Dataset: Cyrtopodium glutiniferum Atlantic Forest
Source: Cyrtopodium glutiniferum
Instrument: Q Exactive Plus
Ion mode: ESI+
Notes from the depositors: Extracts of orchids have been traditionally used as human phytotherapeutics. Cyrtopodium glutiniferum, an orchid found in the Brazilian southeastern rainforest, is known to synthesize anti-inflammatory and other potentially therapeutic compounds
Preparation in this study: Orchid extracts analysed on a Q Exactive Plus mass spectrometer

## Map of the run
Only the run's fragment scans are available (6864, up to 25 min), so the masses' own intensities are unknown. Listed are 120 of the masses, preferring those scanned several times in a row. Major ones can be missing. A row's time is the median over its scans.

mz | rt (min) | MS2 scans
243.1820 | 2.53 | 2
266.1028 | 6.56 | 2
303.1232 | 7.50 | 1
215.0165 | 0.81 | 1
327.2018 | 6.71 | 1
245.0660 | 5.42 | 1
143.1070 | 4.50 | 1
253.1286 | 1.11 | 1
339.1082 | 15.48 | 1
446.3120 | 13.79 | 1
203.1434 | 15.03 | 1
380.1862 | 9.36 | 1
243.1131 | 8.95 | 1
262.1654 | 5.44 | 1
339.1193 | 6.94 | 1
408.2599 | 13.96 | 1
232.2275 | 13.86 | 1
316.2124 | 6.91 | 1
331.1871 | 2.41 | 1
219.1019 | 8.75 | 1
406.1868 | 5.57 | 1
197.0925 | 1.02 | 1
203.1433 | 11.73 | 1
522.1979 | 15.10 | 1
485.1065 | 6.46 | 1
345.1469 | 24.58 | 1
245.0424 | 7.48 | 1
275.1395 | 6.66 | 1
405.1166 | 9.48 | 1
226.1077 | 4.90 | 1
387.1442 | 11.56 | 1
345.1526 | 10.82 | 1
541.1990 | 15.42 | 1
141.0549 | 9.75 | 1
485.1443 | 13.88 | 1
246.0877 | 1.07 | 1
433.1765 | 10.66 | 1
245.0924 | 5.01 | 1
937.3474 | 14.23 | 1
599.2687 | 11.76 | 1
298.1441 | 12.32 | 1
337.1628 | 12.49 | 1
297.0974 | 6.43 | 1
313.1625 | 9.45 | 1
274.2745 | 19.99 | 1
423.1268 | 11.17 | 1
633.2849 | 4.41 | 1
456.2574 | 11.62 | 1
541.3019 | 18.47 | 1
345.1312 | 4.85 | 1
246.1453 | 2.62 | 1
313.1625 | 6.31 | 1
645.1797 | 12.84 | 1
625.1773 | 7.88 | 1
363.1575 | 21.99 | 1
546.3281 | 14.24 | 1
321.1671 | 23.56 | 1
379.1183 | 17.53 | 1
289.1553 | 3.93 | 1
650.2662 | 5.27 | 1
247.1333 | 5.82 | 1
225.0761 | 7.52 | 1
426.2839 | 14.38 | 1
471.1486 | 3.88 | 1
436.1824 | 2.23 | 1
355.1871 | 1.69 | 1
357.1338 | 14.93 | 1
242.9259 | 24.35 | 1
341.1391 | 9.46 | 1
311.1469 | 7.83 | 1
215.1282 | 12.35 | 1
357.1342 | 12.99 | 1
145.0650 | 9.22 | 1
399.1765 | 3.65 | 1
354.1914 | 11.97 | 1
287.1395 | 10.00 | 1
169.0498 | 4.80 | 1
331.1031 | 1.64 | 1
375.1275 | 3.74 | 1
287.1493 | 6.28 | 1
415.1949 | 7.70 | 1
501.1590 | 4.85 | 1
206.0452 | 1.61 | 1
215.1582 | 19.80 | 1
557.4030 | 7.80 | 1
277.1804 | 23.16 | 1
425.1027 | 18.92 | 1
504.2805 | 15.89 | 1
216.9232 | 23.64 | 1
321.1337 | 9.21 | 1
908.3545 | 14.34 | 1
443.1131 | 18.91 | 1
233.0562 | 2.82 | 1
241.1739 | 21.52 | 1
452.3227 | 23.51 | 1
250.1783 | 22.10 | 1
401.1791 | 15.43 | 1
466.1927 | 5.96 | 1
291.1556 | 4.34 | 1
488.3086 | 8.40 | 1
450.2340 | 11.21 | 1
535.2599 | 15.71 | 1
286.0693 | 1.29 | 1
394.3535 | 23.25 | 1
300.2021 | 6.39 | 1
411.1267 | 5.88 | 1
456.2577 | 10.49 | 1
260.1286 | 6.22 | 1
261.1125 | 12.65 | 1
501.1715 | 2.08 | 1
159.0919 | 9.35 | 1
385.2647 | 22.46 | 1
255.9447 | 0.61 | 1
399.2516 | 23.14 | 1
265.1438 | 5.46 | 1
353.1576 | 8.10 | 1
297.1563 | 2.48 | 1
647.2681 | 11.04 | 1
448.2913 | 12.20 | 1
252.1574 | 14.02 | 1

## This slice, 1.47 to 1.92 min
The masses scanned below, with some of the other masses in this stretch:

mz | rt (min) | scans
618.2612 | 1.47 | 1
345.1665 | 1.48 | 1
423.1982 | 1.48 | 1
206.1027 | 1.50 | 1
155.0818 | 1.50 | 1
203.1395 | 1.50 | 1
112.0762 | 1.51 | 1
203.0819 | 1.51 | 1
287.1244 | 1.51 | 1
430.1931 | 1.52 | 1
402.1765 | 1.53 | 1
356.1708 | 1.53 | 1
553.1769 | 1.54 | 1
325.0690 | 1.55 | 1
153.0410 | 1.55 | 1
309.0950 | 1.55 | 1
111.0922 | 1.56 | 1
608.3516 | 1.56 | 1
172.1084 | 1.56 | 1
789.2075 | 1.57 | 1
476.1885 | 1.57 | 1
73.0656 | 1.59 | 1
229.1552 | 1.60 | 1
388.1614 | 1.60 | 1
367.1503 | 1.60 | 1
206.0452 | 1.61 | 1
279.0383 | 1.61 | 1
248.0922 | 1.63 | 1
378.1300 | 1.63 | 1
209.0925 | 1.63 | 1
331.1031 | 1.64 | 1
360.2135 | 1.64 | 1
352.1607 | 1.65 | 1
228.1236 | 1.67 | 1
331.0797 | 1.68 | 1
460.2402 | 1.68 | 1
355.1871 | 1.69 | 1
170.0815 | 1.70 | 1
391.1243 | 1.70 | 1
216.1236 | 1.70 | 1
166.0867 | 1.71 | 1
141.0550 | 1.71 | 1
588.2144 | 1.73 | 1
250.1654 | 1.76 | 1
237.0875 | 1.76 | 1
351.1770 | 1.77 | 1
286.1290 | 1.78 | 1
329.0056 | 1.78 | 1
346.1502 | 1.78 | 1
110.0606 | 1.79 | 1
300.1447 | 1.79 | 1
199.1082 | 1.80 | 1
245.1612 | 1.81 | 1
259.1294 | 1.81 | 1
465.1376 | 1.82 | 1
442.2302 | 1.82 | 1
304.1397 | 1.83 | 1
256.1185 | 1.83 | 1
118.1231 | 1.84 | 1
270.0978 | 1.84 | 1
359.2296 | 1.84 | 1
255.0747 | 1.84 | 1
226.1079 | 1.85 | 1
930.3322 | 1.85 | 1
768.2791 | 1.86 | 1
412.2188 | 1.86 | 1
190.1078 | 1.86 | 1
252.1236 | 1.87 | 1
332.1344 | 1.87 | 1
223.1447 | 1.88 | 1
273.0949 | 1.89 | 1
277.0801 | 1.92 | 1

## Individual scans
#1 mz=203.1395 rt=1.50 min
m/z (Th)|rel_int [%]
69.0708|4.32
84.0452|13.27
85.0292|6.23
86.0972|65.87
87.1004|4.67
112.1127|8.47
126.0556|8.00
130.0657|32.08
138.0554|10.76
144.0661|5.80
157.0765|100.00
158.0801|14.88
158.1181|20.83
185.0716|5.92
Ion formula probably C9H19N2O3+. The call may need more than this one scan.

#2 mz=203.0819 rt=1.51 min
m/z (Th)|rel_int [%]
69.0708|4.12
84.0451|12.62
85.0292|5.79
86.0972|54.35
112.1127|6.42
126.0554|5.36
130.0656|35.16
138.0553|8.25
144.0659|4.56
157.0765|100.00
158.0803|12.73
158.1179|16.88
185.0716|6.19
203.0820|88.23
Ion formula C11H11N2O2+; adduct and structure open.
Chance of each structure for C11H10N2O2 [M+H]+:
  Imino-tryptophan, N=C(Cc1c[nH]c2ccccc12)C(=O)O: 0.07
  1,2,3,6-tetrahydropyrrolo[3,2-e]indole-2-carboxylic acid, O=C(O)C1Cc2c(ccc3[nH]ccc23)N1: 0.04
  not listed: 0.89
Peak formulas, by exact mass:
  m/z 84.0451 C4H6NO+ loss of C7H5NO
  m/z 85.0292 C4H5O2+ loss of C7H6N2
  m/z 126.0554 C6H8NO2+ loss of C5H3N
  m/z 130.0656 C9H8N+ loss of C2H3NO2
  m/z 138.0553 C7H8NO2+ loss of C4H3N
  m/z 157.0765 C10H9N2+ loss of CH2O2
  m/z 185.0716 C11H9N2O+ loss of H2O
  m/z 203.0820 C11H11N2O2+ (precursor)

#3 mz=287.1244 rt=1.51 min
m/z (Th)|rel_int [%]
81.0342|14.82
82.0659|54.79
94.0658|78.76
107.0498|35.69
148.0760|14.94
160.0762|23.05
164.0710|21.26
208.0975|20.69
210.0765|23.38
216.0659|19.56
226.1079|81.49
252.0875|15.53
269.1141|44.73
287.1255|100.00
Likely formula C12H18N2O6 ([M+H]+, ion C12H19N2O6+).
Peak formulas, by exact mass:
  m/z 81.0342 C5H5O+
  m/z 82.0659 C5H8N+
  m/z 94.0658 C6H8N+ loss of C6H11NO6
  m/z 107.0498 C7H7O+ loss of C5H12N2O5
  m/z 148.0760 C9H10NO+ loss of C3H9NO5
  m/z 160.0762 C10H10NO+
  m/z 164.0710 C9H10NO2+ loss of C3H9NO4
  m/z 208.0975 C11H14NO3+ loss of CH5NO3
  m/z 210.0765 C10H12NO4+ loss of C2H7NO2
  m/z 216.0659 C12H10NO3+
  m/z 226.1079 C11H16NO4+ loss of CH3NO2
  m/z 252.0875 C12H14NO5+ loss of H2O + NH3
  m/z 269.1141 C12H17N2O5+ loss of H2O
  m/z 287.1255 C12H19N2O6+ (precursor)

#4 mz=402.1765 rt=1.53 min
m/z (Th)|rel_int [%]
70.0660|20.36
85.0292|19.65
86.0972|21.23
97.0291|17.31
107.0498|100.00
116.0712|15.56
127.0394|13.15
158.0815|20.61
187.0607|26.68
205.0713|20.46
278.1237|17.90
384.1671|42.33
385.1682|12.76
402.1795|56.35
Ion formula C18H28NO9+; adduct and structure open.
Peak formulas, by exact mass:
  m/z 70.0660 C4H8N+
  m/z 85.0292 C4H5O2+
  m/z 86.0972 C5H12N+
  m/z 97.0291 C5H5O2+
  m/z 107.0498 C7H7O+
  m/z 116.0712 C5H10NO2+
  m/z 127.0394 C6H7O3+
  m/z 158.0815 C7H12NO3+
  m/z 187.0607 C8H11O5+
  m/z 205.0713 C8H13O6+ loss of C10H15NO3
  m/z 384.1671 C18H26NO8+ loss of H2O
  m/z 402.1795 C18H28NO9+ (precursor)

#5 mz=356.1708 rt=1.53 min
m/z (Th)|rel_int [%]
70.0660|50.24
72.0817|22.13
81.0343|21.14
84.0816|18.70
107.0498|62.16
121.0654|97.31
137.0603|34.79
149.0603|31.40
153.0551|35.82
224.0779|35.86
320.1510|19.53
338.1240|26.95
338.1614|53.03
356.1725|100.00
Likely formula C17H25NO7 ([M+H]+, ion C17H26NO7+).
Peak formulas, by exact mass:
  m/z 70.0660 C4H8N+
  m/z 72.0817 C4H10N+
  m/z 81.0343 C5H5O+
  m/z 84.0816 C5H10N+
  m/z 107.0498 C7H7O+
  m/z 121.0654 C8H9O+
  m/z 137.0603 C8H9O2+
  m/z 149.0603 C9H9O2+
  m/z 153.0551 C8H9O3+
  m/z 224.0779 C7H14NO7+ loss of C10H12
  m/z 320.1510 C17H22NO5+ loss of 2 H2O
  m/z 338.1614 C17H24NO6+ loss of H2O
  m/z 356.1725 C17H26NO7+ (precursor)

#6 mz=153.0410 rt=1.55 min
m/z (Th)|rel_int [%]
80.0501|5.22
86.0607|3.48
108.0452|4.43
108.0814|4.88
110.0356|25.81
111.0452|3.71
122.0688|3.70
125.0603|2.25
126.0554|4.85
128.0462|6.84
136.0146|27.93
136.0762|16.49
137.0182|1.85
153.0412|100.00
Likely formula C5H4N4O2 ([M+H]+, ion C5H5N4O2+).
Chance of each structure for C5H4N4O2 [M+H]+:
  Oxypurinol, O=c1nc2[nH][nH]cc-2c(=O)[nH]1: 0.25
  7,9-dihydro-3H-purine-2,8-dione, O=c1ncc2[nH]c(=O)[nH]c2[nH]1: 0.03
  not listed: 0.72
Peak formulas, by exact mass:
  m/z 110.0356 C4H4N3O+ loss of HNCO
  m/z 153.0412 C5H5N4O2+ (precursor)

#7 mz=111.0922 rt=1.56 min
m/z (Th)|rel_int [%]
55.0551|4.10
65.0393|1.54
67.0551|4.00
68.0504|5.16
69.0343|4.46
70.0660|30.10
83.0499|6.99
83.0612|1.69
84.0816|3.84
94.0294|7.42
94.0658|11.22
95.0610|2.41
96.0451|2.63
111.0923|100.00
Ion formula C6H11N2+; adduct and structure open.
Peak formulas, by exact mass:
  m/z 55.0551 C4H7+ loss of C2H4N2
  m/z 65.0393 C5H5+ loss of CH6N2
  m/z 67.0551 C5H7+ loss of CH4N2
  m/z 68.0504 C4H6N+ loss of C2H5N
  m/z 70.0660 C4H8N+ loss of C2H3N
  m/z 83.0612 C4H7N2+ loss of C2H4
  m/z 84.0816 C5H10N+ loss of HCN
  m/z 94.0658 C6H8N+ loss of NH3
  m/z 95.0610 C5H7N2+ loss of CH4
  m/z 111.0923 C6H11N2+ (precursor)

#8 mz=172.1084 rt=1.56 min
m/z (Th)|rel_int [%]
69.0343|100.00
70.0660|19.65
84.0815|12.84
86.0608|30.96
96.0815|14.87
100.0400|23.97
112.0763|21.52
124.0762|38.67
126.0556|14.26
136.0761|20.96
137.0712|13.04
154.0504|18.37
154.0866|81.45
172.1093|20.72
Ion formula C7H14N3O2+; adduct and structure open.
Peak formulas, by exact mass:
  m/z 69.0343 C4H5O+ loss of C3H9N3O
  m/z 70.0660 C4H8N+ loss of C3H6N2O2
  m/z 84.0815 C5H10N+ loss of C2H4N2O2
  m/z 86.0608 C4H8NO+ loss of C3H6N2O
  m/z 96.0815 C6H10N+ loss of CH4N2O2
  m/z 100.0400 C4H6NO2+ loss of C3H8N2
  m/z 112.0763 C6H10NO+ loss of CH4N2O
  m/z 126.0556 C6H8NO2+ loss of CH6N2
  m/z 137.0712 C7H9N2O+ loss of H2O + NH3
  m/z 172.1093 C7H14N3O2+ (precursor)

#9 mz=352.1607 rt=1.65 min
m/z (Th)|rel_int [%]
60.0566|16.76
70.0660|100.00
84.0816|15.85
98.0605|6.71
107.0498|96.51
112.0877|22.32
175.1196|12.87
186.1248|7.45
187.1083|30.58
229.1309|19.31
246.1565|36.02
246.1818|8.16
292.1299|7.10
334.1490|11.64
Ion formula probably C14H26NO9+. This ion alone may not settle the call.
Peak formulas, by exact mass:
  m/z 70.0660 C4H8N+
  m/z 84.0816 C5H10N+
  m/z 98.0605 C5H8NO+
  m/z 107.0498 C7H7O+

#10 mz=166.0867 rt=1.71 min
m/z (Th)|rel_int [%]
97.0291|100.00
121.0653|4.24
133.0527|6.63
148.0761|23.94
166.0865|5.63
Ion formula C9H12NO2+; adduct and structure open.
Peak formulas, by exact mass:
  m/z 97.0291 C5H5O2+ loss of C4H7N
  m/z 121.0653 C8H9O+ loss of CH3NO
  m/z 148.0761 C9H10NO+ loss of H2O
  m/z 166.0865 C9H12NO2+ (precursor)

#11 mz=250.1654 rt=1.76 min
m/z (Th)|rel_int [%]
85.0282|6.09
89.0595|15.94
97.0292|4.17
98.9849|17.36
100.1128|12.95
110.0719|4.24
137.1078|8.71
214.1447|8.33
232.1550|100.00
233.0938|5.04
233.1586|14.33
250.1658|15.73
Likely formula C11H23NO5 ([M+H]+, ion C11H24NO5+).
Peak formulas, by exact mass:
  m/z 85.0282 C4H5O2+
  m/z 89.0595 C4H9O2+ loss of C7H15NO3
  m/z 97.0292 C5H5O2+
  m/z 100.1128 C6H14N+ loss of C5H10O5
  m/z 214.1447 C11H20NO3+ loss of 2 H2O
  m/z 232.1550 C11H22NO4+ loss of H2O
  m/z 250.1658 C11H24NO5+ (precursor)

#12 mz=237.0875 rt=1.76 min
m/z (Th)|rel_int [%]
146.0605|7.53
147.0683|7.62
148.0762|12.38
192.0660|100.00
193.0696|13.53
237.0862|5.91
Likely formula C11H12N2O4 ([M+H]+, ion C11H13N2O4+).
Peak formulas, by exact mass:
  m/z 146.0605 C9H8NO+ loss of C2H5NO3
  m/z 148.0762 C9H10NO+ loss of C2H3NO3
  m/z 192.0660 C10H10NO3+ loss of CH3NO
  m/z 237.0862 C11H13N2O4+ (precursor)

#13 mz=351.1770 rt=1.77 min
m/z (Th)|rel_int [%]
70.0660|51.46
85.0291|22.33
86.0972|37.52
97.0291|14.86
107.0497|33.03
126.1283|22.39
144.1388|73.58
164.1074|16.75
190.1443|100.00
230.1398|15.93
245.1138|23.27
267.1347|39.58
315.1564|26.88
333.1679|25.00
Likely formula C14H26N2O8 ([M+H]+, ion C14H27N2O8+). Class: Carboxylic acids and derivatives.
Peak formulas, by exact mass:
  m/z 70.0660 C4H8N+
  m/z 85.0291 C4H5O2+
  m/z 86.0972 C5H12N+
  m/z 97.0291 C5H5O2+
  m/z 107.0497 C7H7O+
  m/z 126.1283 C8H16N+
  m/z 144.1388 C8H18NO+
  m/z 164.1074 C10H14NO+
  m/z 190.1443 C9H20NO3+ loss of C5H7NO5
  m/z 230.1398 C11H20NO4+ loss of C3H7NO4
  m/z 245.1138 C10H17N2O5+ loss of C4H10O3
  m/z 267.1347 C13H19N2O4+
  m/z 315.1564 C14H23N2O6+ loss of 2 H2O
  m/z 333.1679 C14H25N2O7+ loss of H2O

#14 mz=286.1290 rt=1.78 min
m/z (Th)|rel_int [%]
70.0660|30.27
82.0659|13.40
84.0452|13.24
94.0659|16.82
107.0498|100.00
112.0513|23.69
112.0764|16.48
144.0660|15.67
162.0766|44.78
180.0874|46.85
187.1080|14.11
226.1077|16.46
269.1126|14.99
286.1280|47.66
Likely formula C13H19NO6 ([M+H]+, ion C13H20NO6+).
Peak formulas, by exact mass:
  m/z 70.0660 C4H8N+
  m/z 82.0659 C5H8N+
  m/z 84.0452 C4H6NO+
  m/z 94.0659 C6H8N+ loss of C7H12O6
  m/z 107.0498 C7H7O+ loss of C6H13NO5
  m/z 112.0764 C6H10NO+ loss of C7H10O5
  m/z 144.0660 C6H10NO3+ loss of C7H10O3
  m/z 162.0766 C6H12NO4+ loss of C7H8O2
  m/z 180.0874 C6H14NO5+ loss of C7H6O
  m/z 226.1077 C11H16NO4+ loss of C2H4O2
  m/z 286.1280 C13H20NO6+ (precursor)

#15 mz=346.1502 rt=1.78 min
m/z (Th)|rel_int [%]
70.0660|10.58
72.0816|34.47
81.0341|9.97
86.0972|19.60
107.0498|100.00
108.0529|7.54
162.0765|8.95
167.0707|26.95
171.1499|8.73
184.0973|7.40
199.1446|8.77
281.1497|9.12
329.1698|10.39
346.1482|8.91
Ion formula C15H24NO8+; adduct and structure open.
Peak formulas, by exact mass:
  m/z 70.0660 C4H8N+
  m/z 72.0816 C4H10N+
  m/z 81.0341 C5H5O+
  m/z 86.0972 C5H12N+
  m/z 107.0498 C7H7O+
  m/z 162.0765 C6H12NO4+ loss of C9H12O4
  m/z 167.0707 C9H11O3+ loss of C6H13NO5
  m/z 184.0973 C9H14NO3+ loss of C6H10O5
  m/z 346.1482 C15H24NO8+ (precursor)

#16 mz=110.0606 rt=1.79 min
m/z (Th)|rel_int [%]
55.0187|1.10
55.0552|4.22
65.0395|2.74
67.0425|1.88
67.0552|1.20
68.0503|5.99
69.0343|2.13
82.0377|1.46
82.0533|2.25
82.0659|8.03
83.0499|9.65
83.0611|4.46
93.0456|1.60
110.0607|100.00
Ion formula C6H8NO+; adduct and structure open.
Peak formulas, by exact mass:
  m/z 55.0187 C3H3O+ loss of C3H5N
  m/z 55.0552 C4H7+ loss of C2HNO
  m/z 65.0395 C5H5+ loss of CH3NO
  m/z 67.0552 C5H7+ loss of HNCO
  m/z 68.0503 C4H6N+ loss of C2H2O
  m/z 69.0343 C4H5O+ loss of C2H3N
  m/z 82.0659 C5H8N+ loss of CO
  m/z 83.0499 C5H7O+ loss of HCN
  m/z 110.0607 C6H8NO+ (precursor)

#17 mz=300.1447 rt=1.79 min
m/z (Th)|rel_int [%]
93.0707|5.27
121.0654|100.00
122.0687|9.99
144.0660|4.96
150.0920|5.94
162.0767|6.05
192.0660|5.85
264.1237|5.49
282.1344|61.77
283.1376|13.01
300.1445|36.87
Likely formula C14H21NO6 ([M+H]+, ion C14H22NO6+).
Chance of each structure for C14H21NO6 [M+H]+:
  Oc1ccc(CCNCC2(O)OCC(O)C(O)C2O)cc1 (in silico): 0.06
  OCC1OC(O)(CNCCc2ccc(O)cc2)C(O)C1O (in silico): 0.05
  not listed: 0.89
Peak formulas, by exact mass:
  m/z 93.0707 C7H9+
  m/z 121.0654 C8H9O+ loss of C6H13NO5
  m/z 144.0660 C6H10NO3+ loss of C8H12O3
  m/z 150.0920 C9H12NO+ loss of C5H10O5
  m/z 162.0767 C6H12NO4+ loss of C8H10O2
  m/z 264.1237 C14H18NO4+ loss of 2 H2O
  m/z 282.1344 C14H20NO5+ loss of H2O
  m/z 300.1445 C14H22NO6+ (precursor)

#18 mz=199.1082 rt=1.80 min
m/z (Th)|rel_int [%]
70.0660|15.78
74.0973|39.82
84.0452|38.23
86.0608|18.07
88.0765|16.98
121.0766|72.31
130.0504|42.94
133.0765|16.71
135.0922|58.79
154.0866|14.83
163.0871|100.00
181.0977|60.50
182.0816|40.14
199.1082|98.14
Likely formula C9H14N2O3 ([M+H]+, ion C9H15N2O3+).
Chance of each structure for C9H14N2O3 [M+H]+:
  2-Methyl-3-(2',3',4'-trihydroxybutyl)pyrazine, Cc1nccnc1CC(O)C(O)CO: 0.32
  4-(6-methylpyrazin-2-yl)butane-1,2,3-triol, Cc1cncc(CC(O)C(O)CO)n1: 0.11
  not listed: 0.57
Peak formulas, by exact mass:
  m/z 70.0660 C4H8N+ loss of C5H7NO3
  m/z 74.0973 C4H12N+ loss of C5H3NO3
  m/z 84.0452 C4H6NO+ loss of C5H9NO2
  m/z 86.0608 C4H8NO+ loss of C5H7NO2
  m/z 88.0765 C4H10NO+ loss of C5H5NO2
  m/z 121.0766 C7H9N2+ loss of C2H6O3
  m/z 130.0504 C5H8NO3+ loss of C4H7N
  m/z 133.0765 C8H9N2+
  m/z 135.0922 C8H11N2+ loss of CH2O2 + H2O
  m/z 154.0866 C8H12NO2+ loss of CH3NO
  m/z 163.0871 C9H11N2O+ loss of 2 H2O
  m/z 181.0977 C9H13N2O2+ loss of H2O
  m/z 182.0816 C9H12NO3+ loss of NH3
  m/z 199.1082 C9H15N2O3+ (precursor)

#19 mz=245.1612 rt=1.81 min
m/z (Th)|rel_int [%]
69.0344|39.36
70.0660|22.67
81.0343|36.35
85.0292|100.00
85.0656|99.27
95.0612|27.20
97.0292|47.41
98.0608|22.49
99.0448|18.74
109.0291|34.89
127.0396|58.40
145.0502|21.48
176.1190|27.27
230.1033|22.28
Small ions: 98.0608 C5H8NO+, 95.0612 C5H7N2+, 85.0656 C5H9O+, 81.0343 C5H5O+.

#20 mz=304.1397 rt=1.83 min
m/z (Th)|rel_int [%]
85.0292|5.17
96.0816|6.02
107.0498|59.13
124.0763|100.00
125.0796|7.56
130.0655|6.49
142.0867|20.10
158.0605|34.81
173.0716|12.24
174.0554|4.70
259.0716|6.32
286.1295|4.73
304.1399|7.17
Ion formula C13H22NO7+; adduct and structure open.
Peak formulas, by exact mass:
  m/z 85.0292 C4H5O2+
  m/z 96.0816 C6H10N+
  m/z 107.0498 C7H7O+ loss of C6H15NO6
  m/z 124.0763 C7H10NO+ loss of C6H12O6
  m/z 130.0655 C9H8N+
  m/z 142.0867 C7H12NO2+ loss of C6H10O5
  m/z 158.0605 C10H8NO+
  m/z 174.0554 C10H8NO2+
  m/z 286.1295 C13H20NO6+ loss of H2O
  m/z 304.1399 C13H22NO7+ (precursor)

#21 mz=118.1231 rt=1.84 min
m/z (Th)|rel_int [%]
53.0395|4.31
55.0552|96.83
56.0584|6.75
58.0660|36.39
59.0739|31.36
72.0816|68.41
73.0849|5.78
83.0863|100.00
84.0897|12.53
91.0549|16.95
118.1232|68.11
Likely formula C6H15NO ([M+H]+, ion C6H16NO+).
Chance of each structure for C6H15NO [M+H]+:
  6-Amino-1-hexanol, NCCCCCCO: 0.10
  not listed: 0.90
Peak formulas, by exact mass:
  m/z 53.0395 C4H5+
  m/z 55.0552 C4H7+
  m/z 58.0660 C3H8N+ loss of C3H8O
  m/z 72.0816 C4H10N+ loss of C2H6O
  m/z 83.0863 C6H11+ loss of H2O + NH3
  m/z 118.1232 C6H16NO+ (precursor)

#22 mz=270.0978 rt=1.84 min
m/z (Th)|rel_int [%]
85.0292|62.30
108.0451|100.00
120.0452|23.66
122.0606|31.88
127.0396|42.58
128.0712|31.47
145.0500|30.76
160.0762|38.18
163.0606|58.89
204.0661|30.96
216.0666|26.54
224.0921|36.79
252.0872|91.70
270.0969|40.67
Ion formula C12H16NO6+; adduct and structure open.
Peak formulas, by exact mass:
  m/z 85.0292 C4H5O2+ loss of C8H11NO4
  m/z 108.0451 C6H6NO+ loss of C6H10O5
  m/z 120.0452 C7H6NO+ loss of C5H10O5
  m/z 122.0606 C7H8NO+ loss of C5H8O5
  m/z 127.0396 C6H7O3+ loss of C6H9NO3
  m/z 128.0712 C6H10NO2+ loss of C6H6O4
  m/z 145.0500 C6H9O4+ loss of C6H7NO2
  m/z 160.0762 C10H10NO+ loss of C2H6O5
  m/z 163.0606 C6H11O5+ loss of C6H5NO
  m/z 204.0661 C11H10NO3+
  m/z 216.0666 C12H10NO3+ loss of 3 H2O
  m/z 224.0921 C11H14NO4+ loss of CH2O2
  m/z 252.0872 C12H14NO5+ loss of H2O
  m/z 270.0969 C12H16NO6+ (precursor)

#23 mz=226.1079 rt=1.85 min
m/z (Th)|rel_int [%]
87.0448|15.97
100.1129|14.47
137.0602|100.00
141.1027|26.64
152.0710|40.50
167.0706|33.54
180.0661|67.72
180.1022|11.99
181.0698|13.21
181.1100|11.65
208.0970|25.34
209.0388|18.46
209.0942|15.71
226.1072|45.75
Likely formula C11H15NO4 ([M+H]+, ion C11H16NO4+).
Peak formulas, by exact mass:
  m/z 87.0448 C4H7O2+ loss of C7H9NO2
  m/z 137.0602 C8H9O2+ loss of C3H7NO2
  m/z 152.0710 C8H10NO2+ loss of C3H6O2
  m/z 167.0706 C9H11O3+ loss of C2H5NO
  m/z 180.0661 C9H10NO3+ loss of C2H6O
  m/z 180.1022 C10H14NO2+ loss of CH2O2
  m/z 181.1100 C10H15NO2+•
  m/z 208.0970 C11H14NO3+ loss of H2O
  m/z 226.1072 C11H16NO4+ (precursor)

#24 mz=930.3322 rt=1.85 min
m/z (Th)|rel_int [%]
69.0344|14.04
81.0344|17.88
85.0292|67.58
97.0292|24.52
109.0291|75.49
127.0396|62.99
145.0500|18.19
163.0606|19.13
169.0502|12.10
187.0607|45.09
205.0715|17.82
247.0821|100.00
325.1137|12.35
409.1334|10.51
Likely formula C34H56O28 ([M+NH4]+, ion C34H60NO28+). Class: Organooxygen compounds.
Peak formulas, by exact mass:
  m/z 69.0344 C4H5O+
  m/z 81.0344 C5H5O+
  m/z 85.0292 C4H5O2+
  m/z 97.0292 C5H5O2+
  m/z 109.0291 C6H5O2+
  m/z 127.0396 C6H7O3+
  m/z 145.0500 C6H9O4+
  m/z 163.0606 C6H11O5+
  m/z 169.0502 C8H9O4+
  m/z 187.0607 C8H11O5+
  m/z 205.0715 C8H13O6+
  m/z 247.0821 C10H15O7+
  m/z 325.1137 C12H21O10+
  m/z 409.1334 C26H19NO4+•

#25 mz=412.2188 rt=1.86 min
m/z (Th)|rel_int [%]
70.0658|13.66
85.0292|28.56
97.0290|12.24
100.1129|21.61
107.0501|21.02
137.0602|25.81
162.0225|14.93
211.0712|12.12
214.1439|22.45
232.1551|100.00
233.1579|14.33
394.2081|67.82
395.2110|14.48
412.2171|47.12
Ion formula probably C17H34NO10+.
Peak formulas, by exact mass:
  m/z 70.0658 C4H8N+
  m/z 85.0292 C4H5O2+
  m/z 97.0290 C5H5O2+
  m/z 100.1129 C6H14N+
  m/z 107.0501 C7H7O+
  m/z 137.0602 C8H9O2+
  m/z 232.1551 C11H22NO4+ loss of C6H12O6
  m/z 394.2081 C17H32NO9+ loss of H2O
  m/z 412.2171 C17H34NO10+ (precursor)

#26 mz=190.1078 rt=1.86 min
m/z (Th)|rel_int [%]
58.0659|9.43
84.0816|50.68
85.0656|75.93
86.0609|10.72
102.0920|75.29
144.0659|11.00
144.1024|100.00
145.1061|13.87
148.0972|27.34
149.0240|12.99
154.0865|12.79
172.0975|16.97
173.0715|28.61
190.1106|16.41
Ion formula C8H16NO4+; adduct and structure open.
Peak formulas, by exact mass:
  m/z 58.0659 C3H8N+ loss of C5H8O4
  m/z 84.0816 C5H10N+ loss of C3H6O4
  m/z 85.0656 C5H9O+ loss of C3H7NO3
  m/z 86.0609 C4H8NO+ loss of C4H8O3
  m/z 102.0920 C5H12NO+ loss of C3H4O3
  m/z 144.0659 C6H10NO3+ loss of C2H6O
  m/z 144.1024 C7H14NO2+ loss of CH2O2
  m/z 148.0972 C6H14NO3+ loss of C2H2O
  m/z 154.0865 C8H12NO2+ loss of 2 H2O
  m/z 172.0975 C8H14NO3+ loss of H2O
  m/z 190.1106 C8H16NO4+ (precursor)

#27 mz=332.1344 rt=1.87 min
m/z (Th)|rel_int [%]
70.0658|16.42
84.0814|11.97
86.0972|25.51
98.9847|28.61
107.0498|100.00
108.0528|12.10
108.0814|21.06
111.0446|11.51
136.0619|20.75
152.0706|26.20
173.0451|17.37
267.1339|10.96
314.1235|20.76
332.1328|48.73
Ion formula probably C14H22NO8+.
Peak formulas, by exact mass:
  m/z 70.0658 C4H8N+
  m/z 84.0814 C5H10N+
  m/z 86.0972 C5H12N+
  m/z 107.0498 C7H7O+
  m/z 108.0814 C7H10N+
  m/z 111.0446 C6H7O2+
  m/z 136.0619 C4H10NO4+ loss of C10H12O4
  m/z 152.0706 C8H10NO2+ loss of C6H12O6
  m/z 173.0451 C7H9O5+ loss of C7H13NO3
  m/z 332.1328 C14H22NO8+ (precursor)

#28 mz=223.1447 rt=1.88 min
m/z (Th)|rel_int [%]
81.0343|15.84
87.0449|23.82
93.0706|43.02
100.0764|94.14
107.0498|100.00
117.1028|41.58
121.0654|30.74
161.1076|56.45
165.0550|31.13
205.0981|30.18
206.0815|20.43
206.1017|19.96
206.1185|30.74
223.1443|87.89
Ion formula C12H19N2O2+; adduct and structure open.
Peak formulas, by exact mass:
  m/z 81.0343 C5H5O+ loss of C7H14N2O
  m/z 87.0449 C4H7O2+ loss of C8H12N2
  m/z 93.0706 C7H9+ loss of C5H10N2O2
  m/z 100.0764 C5H10NO+ loss of C7H9NO
  m/z 107.0498 C7H7O+ loss of C5H12N2O
  m/z 117.1028 C5H13N2O+ loss of C7H6O
  m/z 121.0654 C8H9O+ loss of C4H10N2O
  m/z 161.1076 C10H13N2+ loss of C2H6O2
  m/z 206.1185 C12H16NO2+ loss of NH3
  m/z 223.1443 C12H19N2O2+ (precursor)

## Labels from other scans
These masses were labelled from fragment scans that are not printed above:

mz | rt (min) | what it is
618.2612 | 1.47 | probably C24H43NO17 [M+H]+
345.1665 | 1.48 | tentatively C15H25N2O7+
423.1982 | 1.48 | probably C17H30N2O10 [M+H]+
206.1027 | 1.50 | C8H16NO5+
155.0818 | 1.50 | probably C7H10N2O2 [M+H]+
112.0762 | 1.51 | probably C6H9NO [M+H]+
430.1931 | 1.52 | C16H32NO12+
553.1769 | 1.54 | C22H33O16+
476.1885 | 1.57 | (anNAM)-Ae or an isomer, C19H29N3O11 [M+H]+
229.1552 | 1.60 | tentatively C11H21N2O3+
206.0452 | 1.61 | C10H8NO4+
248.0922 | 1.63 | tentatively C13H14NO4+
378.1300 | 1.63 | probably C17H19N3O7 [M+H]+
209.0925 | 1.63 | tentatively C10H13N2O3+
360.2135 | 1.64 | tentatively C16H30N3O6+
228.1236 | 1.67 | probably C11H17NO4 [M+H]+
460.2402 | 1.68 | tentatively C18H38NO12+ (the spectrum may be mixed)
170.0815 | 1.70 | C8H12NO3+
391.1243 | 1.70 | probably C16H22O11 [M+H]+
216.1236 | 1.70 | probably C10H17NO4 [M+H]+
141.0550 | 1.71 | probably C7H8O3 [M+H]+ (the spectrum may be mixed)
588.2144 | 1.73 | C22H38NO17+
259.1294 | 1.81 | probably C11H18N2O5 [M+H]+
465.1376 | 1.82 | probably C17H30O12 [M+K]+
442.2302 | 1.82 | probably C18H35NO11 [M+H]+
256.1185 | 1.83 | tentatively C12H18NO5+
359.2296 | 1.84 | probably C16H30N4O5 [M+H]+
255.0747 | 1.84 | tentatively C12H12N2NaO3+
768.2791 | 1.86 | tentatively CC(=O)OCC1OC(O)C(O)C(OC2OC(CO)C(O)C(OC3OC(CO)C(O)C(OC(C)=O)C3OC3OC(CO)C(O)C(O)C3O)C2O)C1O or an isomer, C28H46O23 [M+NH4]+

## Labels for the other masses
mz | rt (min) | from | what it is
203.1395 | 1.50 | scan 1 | tentatively C9H19N2O3+
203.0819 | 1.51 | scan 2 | C11H11N2O2+
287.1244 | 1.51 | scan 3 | probably C12H18N2O6 [M+H]+
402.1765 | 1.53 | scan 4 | C18H28NO9+
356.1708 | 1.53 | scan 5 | probably C17H25NO7 [M+H]+
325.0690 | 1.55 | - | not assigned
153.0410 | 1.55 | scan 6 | probably C5H4N4O2 [M+H]+
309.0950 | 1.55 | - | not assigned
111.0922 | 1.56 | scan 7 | C6H11N2+
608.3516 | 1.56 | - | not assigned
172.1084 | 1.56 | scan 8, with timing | probably [M+NH4]+ of the molecule that gives 155.0818 (C7H10N2O2)
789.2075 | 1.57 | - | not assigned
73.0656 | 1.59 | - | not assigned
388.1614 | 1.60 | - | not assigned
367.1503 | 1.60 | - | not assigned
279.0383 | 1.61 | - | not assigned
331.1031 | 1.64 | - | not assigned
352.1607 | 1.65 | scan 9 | tentatively C14H26NO9+
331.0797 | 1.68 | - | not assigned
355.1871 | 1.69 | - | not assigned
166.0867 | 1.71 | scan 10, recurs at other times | C9H12NO2+ (perhaps background, or a peak's tail)
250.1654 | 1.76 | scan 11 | probably C11H23NO5 [M+H]+
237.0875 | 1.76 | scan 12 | probably C11H12N2O4 [M+H]+
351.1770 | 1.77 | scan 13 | probably C14H26N2O8 [M+H]+
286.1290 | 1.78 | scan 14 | probably C13H19NO6 [M+H]+
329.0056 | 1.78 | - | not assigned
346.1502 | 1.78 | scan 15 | C15H24NO8+
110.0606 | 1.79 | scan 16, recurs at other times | C6H8NO+ (perhaps background, or a peak's tail)
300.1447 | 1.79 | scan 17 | probably C14H21NO6 [M+H]+
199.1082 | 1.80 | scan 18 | probably C9H14N2O3 [M+H]+
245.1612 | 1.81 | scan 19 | not assigned
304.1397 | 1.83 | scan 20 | C13H22NO7+
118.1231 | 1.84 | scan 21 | probably C6H15NO [M+H]+
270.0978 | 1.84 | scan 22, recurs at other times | C12H16NO6+ (perhaps background, or a peak's tail)
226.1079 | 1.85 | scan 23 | probably C11H15NO4 [M+H]+
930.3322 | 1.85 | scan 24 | probably C34H56O28 [M+NH4]+
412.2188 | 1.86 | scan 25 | tentatively C17H34NO10+
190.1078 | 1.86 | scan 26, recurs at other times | C8H16NO4+ (perhaps background, or a peak's tail)
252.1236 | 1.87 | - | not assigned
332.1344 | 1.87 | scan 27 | tentatively C14H22NO8+
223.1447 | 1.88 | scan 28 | C12H19N2O2+
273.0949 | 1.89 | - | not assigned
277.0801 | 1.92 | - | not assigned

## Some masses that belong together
- At 1.50 min, 2 masses probably come from one molecule, C7H10N2O2: 155.0818 [M+H]+ and 172.1084 [M+NH4]+.